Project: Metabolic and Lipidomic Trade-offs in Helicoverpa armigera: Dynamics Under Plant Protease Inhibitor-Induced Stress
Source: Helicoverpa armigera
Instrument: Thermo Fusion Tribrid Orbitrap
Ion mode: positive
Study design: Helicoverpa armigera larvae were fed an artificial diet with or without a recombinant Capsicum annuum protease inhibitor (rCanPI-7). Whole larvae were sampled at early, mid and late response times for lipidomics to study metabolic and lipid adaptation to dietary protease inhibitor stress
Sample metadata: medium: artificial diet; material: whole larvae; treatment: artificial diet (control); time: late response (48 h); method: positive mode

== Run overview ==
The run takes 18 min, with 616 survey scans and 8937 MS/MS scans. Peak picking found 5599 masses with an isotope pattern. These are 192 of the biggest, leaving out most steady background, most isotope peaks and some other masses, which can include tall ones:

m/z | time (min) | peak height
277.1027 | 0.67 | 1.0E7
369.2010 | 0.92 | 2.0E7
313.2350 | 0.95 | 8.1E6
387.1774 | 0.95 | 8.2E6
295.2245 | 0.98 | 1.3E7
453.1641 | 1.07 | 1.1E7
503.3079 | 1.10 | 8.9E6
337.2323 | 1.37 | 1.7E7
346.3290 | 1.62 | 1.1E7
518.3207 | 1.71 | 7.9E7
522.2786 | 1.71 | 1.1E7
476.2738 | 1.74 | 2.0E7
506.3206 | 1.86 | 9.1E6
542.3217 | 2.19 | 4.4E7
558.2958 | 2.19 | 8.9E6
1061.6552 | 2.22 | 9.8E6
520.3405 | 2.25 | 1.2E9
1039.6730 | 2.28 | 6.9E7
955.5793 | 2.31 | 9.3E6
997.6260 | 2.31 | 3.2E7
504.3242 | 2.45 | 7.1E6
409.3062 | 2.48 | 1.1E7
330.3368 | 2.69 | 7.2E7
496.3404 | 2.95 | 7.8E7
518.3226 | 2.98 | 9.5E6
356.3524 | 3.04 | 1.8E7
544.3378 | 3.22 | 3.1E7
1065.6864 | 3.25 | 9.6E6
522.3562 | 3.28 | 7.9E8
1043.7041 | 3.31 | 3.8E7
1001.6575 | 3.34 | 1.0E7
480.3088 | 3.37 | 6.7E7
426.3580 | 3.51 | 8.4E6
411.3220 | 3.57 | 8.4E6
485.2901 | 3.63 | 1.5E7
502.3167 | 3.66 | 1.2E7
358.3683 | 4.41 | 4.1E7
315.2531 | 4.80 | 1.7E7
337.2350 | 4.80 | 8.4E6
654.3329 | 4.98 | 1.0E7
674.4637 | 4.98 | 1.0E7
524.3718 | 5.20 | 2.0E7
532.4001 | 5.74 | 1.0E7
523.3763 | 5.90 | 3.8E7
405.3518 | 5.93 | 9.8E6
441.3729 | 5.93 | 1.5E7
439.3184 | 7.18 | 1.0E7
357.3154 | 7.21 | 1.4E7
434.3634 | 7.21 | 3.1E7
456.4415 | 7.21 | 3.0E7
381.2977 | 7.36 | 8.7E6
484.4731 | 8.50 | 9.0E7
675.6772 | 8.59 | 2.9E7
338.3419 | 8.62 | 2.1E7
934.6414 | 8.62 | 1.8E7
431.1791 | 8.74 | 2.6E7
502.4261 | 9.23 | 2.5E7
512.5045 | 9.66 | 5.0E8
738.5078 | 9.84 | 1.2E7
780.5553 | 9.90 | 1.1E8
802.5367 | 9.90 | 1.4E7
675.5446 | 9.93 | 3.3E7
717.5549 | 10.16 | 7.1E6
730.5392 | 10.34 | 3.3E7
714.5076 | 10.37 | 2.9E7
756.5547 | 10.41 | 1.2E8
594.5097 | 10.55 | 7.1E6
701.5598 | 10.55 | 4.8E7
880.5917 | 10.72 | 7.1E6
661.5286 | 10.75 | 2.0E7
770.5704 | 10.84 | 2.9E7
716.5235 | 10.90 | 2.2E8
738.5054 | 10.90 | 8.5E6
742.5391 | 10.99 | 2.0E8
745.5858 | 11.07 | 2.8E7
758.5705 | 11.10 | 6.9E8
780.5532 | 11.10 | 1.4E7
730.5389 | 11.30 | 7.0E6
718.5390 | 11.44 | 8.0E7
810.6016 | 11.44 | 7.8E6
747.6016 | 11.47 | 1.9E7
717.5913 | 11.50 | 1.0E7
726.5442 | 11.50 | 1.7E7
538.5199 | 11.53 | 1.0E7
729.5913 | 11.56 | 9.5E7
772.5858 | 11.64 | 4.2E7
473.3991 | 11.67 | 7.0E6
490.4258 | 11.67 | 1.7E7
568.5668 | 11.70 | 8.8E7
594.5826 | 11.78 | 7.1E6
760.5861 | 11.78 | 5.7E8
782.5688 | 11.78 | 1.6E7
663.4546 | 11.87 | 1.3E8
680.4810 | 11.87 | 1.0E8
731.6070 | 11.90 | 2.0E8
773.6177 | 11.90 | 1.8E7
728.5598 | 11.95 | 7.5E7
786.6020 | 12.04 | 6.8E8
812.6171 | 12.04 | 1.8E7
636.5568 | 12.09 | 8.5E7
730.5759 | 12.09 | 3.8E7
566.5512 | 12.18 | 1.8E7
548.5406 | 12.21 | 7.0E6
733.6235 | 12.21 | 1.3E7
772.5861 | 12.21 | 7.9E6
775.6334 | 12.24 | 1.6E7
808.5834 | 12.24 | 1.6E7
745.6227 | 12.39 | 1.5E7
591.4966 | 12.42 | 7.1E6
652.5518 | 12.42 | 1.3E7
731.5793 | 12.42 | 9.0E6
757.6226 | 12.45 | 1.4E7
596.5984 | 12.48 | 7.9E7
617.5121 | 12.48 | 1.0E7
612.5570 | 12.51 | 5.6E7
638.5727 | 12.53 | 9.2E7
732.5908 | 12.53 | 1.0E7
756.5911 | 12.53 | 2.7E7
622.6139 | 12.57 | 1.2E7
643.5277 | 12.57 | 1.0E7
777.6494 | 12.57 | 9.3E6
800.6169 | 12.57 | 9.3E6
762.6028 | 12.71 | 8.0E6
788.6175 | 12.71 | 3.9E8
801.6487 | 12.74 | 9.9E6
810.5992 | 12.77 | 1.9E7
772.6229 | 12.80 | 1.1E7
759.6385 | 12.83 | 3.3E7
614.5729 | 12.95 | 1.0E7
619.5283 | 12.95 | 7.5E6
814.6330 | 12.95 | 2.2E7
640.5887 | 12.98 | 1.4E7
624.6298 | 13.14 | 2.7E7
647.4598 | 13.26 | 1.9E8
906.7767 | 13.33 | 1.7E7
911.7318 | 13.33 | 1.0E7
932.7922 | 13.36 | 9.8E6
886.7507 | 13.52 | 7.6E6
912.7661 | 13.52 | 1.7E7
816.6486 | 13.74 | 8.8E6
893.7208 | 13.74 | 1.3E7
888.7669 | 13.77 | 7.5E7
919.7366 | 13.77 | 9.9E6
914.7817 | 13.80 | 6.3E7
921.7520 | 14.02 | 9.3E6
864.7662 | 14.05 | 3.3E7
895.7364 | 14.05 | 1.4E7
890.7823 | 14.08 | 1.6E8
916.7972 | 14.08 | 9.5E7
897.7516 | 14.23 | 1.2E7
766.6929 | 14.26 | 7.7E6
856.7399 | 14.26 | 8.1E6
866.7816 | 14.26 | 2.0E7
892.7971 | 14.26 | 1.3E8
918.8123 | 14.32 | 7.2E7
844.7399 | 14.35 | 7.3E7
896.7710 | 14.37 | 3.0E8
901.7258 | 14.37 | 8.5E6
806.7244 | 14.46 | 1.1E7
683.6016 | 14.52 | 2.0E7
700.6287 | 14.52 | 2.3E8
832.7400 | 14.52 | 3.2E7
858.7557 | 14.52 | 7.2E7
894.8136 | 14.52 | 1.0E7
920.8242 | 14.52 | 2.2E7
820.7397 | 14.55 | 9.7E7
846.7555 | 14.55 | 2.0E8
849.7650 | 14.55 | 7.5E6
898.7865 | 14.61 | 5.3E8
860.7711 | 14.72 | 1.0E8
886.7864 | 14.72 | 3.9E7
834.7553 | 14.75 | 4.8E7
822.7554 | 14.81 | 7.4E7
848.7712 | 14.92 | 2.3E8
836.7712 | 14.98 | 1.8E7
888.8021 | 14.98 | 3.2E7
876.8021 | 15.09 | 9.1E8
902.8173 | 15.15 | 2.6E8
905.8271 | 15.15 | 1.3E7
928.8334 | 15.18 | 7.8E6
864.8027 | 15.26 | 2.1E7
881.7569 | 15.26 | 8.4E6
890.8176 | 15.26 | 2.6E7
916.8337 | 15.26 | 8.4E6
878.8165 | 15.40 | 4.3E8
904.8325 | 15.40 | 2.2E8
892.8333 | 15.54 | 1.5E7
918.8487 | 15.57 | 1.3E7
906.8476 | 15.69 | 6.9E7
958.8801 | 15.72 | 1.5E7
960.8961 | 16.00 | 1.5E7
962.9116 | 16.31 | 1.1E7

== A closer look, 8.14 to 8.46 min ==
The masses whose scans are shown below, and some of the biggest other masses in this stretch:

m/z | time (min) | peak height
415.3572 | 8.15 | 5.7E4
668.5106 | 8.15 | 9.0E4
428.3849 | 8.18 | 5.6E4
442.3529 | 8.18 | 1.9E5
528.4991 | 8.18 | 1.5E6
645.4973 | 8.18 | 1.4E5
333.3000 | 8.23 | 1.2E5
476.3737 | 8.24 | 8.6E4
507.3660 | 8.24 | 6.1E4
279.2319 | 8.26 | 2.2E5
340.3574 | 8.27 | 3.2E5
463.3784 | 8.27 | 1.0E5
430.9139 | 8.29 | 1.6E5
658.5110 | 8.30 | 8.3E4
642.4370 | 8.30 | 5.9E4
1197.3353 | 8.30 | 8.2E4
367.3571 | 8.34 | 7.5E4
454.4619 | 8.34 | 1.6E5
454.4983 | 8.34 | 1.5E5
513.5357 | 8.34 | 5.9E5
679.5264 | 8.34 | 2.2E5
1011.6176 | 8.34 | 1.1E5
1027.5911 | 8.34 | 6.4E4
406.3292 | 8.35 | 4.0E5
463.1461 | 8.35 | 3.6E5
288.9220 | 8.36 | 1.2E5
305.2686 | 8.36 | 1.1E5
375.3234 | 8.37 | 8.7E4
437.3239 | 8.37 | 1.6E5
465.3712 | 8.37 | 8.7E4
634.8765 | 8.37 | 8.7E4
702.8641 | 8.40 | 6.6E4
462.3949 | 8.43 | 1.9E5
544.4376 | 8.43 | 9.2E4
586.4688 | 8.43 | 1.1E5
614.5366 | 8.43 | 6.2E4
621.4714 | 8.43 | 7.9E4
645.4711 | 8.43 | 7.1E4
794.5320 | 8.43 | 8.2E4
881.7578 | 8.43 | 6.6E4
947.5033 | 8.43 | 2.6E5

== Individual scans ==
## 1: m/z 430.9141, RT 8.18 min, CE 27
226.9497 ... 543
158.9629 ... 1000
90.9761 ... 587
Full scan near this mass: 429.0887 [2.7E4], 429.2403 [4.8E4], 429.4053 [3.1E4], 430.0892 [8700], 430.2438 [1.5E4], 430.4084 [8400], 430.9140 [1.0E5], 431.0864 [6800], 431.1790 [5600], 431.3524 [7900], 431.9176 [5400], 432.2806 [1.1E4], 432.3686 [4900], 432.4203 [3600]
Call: Likely salt cluster ion.

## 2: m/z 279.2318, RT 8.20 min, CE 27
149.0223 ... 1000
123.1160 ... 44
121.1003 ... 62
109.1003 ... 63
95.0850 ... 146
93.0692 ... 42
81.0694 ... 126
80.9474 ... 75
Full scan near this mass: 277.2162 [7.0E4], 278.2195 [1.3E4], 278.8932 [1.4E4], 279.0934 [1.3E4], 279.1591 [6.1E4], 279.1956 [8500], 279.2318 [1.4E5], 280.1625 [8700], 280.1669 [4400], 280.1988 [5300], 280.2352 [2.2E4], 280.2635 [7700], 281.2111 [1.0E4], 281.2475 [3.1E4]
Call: Composition C18H31O2+; not identified further. Some main peaks are unassigned, so the spectrum may be mixed.

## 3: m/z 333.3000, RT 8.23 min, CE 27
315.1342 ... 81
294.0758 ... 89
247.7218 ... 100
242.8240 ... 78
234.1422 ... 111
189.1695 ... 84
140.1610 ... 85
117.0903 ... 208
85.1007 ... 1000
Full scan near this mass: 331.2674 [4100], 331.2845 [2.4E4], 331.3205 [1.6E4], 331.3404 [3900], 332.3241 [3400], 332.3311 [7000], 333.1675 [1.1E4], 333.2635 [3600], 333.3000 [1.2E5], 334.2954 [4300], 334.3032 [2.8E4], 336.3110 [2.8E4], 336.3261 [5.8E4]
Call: Best ion formula, uncertain: C19H41O4+.
Assigned peaks:
85.1007 C6H13+
117.0903 C6H13O2+
Structure candidates for C19H40O4 [M+H]+, most likely first:
2-[2-[2-(2-propylheptoxy)propoxy]propoxy]propan-1-ol, CCCCCC(CCC)COC(C)COC(C)COC(C)CO, p=0.09
2-[2-(2-decoxypropoxy)propoxy]propan-1-ol, CCCCCCCCCCOC(C)COC(C)COC(C)CO, p=0.04
2-[2-(2-tridecoxyethoxy)ethoxy]ethanol, CCCCCCCCCCCCCOCCOCCOCCO, p=0.03
something else, p=0.84

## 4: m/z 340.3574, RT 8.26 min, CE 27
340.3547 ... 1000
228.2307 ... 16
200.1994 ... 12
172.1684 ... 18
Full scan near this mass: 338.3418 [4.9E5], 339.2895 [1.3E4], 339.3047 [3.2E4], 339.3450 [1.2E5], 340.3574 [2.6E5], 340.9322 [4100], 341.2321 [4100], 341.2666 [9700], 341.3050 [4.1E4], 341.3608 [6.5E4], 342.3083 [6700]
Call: Tentatively N-octyltetradecanamide, CCCCCCCCCCCCCC(=O)NCCCCCCCC or a related isomer (C22H45NO, [M+H]+).
Assigned peaks:
172.1684 C10H22NO+ (loss of C12H24)
200.1994 C12H26NO+ (loss of C10H20)
228.2307 C14H30NO+ (loss of C8H16)
340.3547 precursor
Structure candidates for C22H45NO [M+H]+, most likely first:
N-octyltetradecanamide, CCCCCCCCCCCCCC(=O)NCCCCCCCC, p=0.41
N-decyldodecanamide, CCCCCCCCCCCC(=O)NCCCCCCCCCC, p=0.04
something else, p=0.55

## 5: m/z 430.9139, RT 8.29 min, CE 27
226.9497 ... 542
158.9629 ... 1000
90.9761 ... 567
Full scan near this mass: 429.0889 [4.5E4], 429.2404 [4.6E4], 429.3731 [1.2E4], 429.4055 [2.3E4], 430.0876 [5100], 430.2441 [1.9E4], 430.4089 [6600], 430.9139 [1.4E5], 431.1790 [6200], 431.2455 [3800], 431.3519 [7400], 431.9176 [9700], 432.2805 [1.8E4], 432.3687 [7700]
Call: Likely salt cluster ion.

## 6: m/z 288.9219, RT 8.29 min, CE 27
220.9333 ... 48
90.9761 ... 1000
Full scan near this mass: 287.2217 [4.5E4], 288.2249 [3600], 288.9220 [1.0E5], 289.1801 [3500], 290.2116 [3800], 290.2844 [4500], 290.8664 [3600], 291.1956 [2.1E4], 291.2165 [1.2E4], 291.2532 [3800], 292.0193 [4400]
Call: Likely inorganic or metal-containing ion.

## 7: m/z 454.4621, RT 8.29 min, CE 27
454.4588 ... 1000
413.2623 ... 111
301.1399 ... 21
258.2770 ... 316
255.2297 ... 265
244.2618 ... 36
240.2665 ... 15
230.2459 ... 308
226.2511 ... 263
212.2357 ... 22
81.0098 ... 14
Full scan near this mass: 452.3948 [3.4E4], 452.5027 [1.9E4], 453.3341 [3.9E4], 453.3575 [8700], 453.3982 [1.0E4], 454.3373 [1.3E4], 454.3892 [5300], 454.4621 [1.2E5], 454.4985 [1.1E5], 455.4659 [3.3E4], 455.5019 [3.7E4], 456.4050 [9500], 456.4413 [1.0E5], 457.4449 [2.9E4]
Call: Best ion formula, uncertain: C29H60NO2+. The spectrum may be mixed.
Assigned peaks:
212.2357 C14H30N+
226.2511 C15H32N+
230.2459 C14H32NO+
240.2665 C16H34N+
244.2618 C15H34NO+
255.2297 C16H31O2+ (loss of C13H29N)
258.2770 C16H36NO+ (loss of C13H24O)
454.4588 precursor

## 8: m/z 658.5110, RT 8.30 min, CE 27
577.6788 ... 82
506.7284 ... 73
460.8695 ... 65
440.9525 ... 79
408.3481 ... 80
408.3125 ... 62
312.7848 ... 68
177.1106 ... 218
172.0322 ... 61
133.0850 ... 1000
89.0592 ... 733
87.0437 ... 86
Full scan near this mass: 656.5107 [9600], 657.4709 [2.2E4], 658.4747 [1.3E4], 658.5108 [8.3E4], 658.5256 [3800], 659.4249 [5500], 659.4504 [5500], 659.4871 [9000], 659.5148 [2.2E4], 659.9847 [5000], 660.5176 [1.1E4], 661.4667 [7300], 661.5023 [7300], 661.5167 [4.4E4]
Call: C33H72NO11+; most likely C33H68O11 as [M+NH4]+. No structure assigned.
Assigned peaks:
87.0437 C4H7O2+
89.0592 C4H9O2+
133.0850 C6H13O3+
177.1106 C8H17O4+
Structure candidates for C33H68O11 [M+NH4]+, most likely first:
C13-Alcohol-10-ethoxylate, CCCCCCCCCCCCCOCCOCCOCCOCCOCCOCCOCCOCCOCCOCCO, p=0.23
CCCCCCCCCCCC(C)OCCOCCOCCOCCOCCOCCOCCOCCOCCOCCO, p=0.20
CC(C)CCCCCCCCCCOCCOCCOCCOCCOCCOCCOCCOCCOCCOCCO, p=0.05
something else, p=0.52

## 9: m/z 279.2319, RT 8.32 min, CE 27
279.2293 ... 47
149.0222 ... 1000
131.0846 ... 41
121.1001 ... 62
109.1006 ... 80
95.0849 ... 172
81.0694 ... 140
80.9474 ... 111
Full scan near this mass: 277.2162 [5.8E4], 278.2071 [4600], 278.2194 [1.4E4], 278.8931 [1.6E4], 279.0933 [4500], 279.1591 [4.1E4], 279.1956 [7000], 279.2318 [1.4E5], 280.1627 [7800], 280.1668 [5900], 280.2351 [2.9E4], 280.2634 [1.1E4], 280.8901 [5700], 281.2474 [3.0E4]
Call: Composition C18H31O2+; not identified further. Some main peaks are unassigned, so the spectrum may be mixed.

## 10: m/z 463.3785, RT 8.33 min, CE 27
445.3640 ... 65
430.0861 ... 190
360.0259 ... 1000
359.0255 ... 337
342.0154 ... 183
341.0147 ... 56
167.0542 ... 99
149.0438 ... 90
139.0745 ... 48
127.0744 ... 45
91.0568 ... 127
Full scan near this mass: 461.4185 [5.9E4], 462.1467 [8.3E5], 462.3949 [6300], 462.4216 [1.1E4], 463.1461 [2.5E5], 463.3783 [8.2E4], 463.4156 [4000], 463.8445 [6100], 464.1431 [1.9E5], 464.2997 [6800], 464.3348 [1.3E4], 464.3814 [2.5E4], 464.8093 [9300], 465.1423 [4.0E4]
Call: Best ion formula, uncertain: C29H51O4+. This spectrum alone may not be enough to confirm it. Some main peaks are unassigned, so the spectrum may be mixed. The spectrum may be mixed.

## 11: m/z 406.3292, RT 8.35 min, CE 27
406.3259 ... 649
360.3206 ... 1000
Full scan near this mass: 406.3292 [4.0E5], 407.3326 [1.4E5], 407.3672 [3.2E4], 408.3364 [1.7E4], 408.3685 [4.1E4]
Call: Best ion formula, uncertain: C23H45NNaO3+.
Assigned peaks:
360.3206 C22H43NNaO+ (loss of CH2O2)
406.3259 precursor
Structure candidates for C23H45NO3 [M+Na]+, most likely first:
Serinolamide A, CCCCCCCCCCCCCC=CCCC(=O)N(C)C(CO)COC, p=0.26
something else, p=0.74

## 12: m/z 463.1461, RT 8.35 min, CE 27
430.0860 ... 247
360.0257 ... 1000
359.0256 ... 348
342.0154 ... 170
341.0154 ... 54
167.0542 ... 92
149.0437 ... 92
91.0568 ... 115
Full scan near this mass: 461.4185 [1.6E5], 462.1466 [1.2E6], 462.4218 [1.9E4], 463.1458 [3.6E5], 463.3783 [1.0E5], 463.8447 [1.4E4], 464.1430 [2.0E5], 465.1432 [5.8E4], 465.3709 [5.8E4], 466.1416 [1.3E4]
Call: Likely siloxane background ion. A better scan would help confirm this.

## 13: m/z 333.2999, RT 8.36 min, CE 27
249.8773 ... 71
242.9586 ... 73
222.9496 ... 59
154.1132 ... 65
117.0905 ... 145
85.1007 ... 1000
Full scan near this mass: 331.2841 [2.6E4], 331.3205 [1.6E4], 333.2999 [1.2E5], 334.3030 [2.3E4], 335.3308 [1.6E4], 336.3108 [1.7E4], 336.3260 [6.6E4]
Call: Best ion formula, uncertain: C19H41O4+.
Assigned peaks:
85.1007 C6H13+
117.0905 C6H13O2+
Structure candidates for C19H40O4 [M+H]+, most likely first:
2-[2-[2-(2-propylheptoxy)propoxy]propoxy]propan-1-ol, CCCCCC(CCC)COC(C)COC(C)COC(C)CO, p=0.10
2-[2-(2-decoxypropoxy)propoxy]propan-1-ol, CCCCCCCCCCOC(C)COC(C)COC(C)CO, p=0.03
something else, p=0.87

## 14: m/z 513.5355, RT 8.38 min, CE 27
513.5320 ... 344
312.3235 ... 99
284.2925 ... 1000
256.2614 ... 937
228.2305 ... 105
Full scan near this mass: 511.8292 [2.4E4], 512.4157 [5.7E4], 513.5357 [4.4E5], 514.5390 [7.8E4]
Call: Tentative formulas, best first: C32H69N2O2+ 0.62. If right, neutral C32H68N2O2, [M+H]+. Assuming C32H69N2O2+: assigned ions: 312.3235 C20H42NO+, 284.2925 C18H38NO+, 256.2614 C16H34NO+, 228.2305 C14H30NO+.

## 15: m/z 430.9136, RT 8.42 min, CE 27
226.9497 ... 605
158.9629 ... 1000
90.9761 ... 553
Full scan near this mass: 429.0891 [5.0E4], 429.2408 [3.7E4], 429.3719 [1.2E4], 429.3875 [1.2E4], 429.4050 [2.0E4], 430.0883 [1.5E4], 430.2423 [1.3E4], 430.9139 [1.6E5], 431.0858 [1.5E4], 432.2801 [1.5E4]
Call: Likely salt cluster ion.

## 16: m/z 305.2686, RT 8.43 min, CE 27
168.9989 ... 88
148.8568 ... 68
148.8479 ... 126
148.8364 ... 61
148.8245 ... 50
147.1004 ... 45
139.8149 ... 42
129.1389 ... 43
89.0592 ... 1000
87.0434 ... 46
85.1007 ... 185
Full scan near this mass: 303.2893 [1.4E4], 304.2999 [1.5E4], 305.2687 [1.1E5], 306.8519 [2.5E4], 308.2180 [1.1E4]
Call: C17H37O4+; most likely C17H36O4 as [M+H]+. No structure assigned. A better scan would help confirm this.
Assigned peaks:
85.1007 C6H13+
87.0434 C4H7O2+
147.1004 C7H15O3+ (loss of C10H22O)
Structure candidates for C17H36O4 [M+H]+, most likely first:
CCCCCCCCCCOCCOCCOCC(C)O (in silico), p=0.15
something else, p=0.85

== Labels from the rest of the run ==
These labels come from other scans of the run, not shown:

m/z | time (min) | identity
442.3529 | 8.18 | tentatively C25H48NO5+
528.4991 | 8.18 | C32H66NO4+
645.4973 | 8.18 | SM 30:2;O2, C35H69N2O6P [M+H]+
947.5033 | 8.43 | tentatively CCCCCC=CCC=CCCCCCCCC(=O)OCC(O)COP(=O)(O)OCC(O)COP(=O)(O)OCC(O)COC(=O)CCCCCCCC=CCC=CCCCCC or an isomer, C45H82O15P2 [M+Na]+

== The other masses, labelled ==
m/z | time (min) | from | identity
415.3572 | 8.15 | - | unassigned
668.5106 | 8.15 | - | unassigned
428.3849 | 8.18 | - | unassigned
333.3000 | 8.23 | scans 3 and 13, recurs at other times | tentatively C19H41O4+ (perhaps background, or a peak's tail)
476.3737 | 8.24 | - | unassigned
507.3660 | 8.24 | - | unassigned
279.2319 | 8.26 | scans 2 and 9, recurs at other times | probably C18H31O2+ (the spectrum may be mixed) (perhaps background, or a peak's tail)
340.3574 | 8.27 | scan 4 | tentatively N-octyltetradecanamide or an isomer, C22H45NO [M+H]+, usually a lab contaminant
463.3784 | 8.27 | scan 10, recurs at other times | tentatively C29H51O4+ (the spectrum may be mixed) (perhaps background, or a peak's tail)
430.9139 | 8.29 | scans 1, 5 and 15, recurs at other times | probably a salt cluster ion (perhaps background, or a peak's tail)
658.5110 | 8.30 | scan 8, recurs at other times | probably C33H68O11 [M+NH4]+ (perhaps background, or a peak's tail)
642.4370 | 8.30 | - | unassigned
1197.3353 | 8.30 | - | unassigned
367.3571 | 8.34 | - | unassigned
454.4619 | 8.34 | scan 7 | tentatively C29H60NO2+ (the spectrum may be mixed)
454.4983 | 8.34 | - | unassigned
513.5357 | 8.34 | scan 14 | unassigned
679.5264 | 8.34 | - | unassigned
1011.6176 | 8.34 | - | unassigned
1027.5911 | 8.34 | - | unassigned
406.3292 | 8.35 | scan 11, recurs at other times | tentatively C23H45NNaO3+ (perhaps background, or a peak's tail)
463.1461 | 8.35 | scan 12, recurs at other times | probably a siloxane background ion (perhaps background, or a peak's tail)
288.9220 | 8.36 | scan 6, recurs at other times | probably an inorganic or metal-containing ion (perhaps background, or a peak's tail)
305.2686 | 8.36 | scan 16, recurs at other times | probably C17H36O4 [M+H]+ (perhaps background, or a peak's tail)
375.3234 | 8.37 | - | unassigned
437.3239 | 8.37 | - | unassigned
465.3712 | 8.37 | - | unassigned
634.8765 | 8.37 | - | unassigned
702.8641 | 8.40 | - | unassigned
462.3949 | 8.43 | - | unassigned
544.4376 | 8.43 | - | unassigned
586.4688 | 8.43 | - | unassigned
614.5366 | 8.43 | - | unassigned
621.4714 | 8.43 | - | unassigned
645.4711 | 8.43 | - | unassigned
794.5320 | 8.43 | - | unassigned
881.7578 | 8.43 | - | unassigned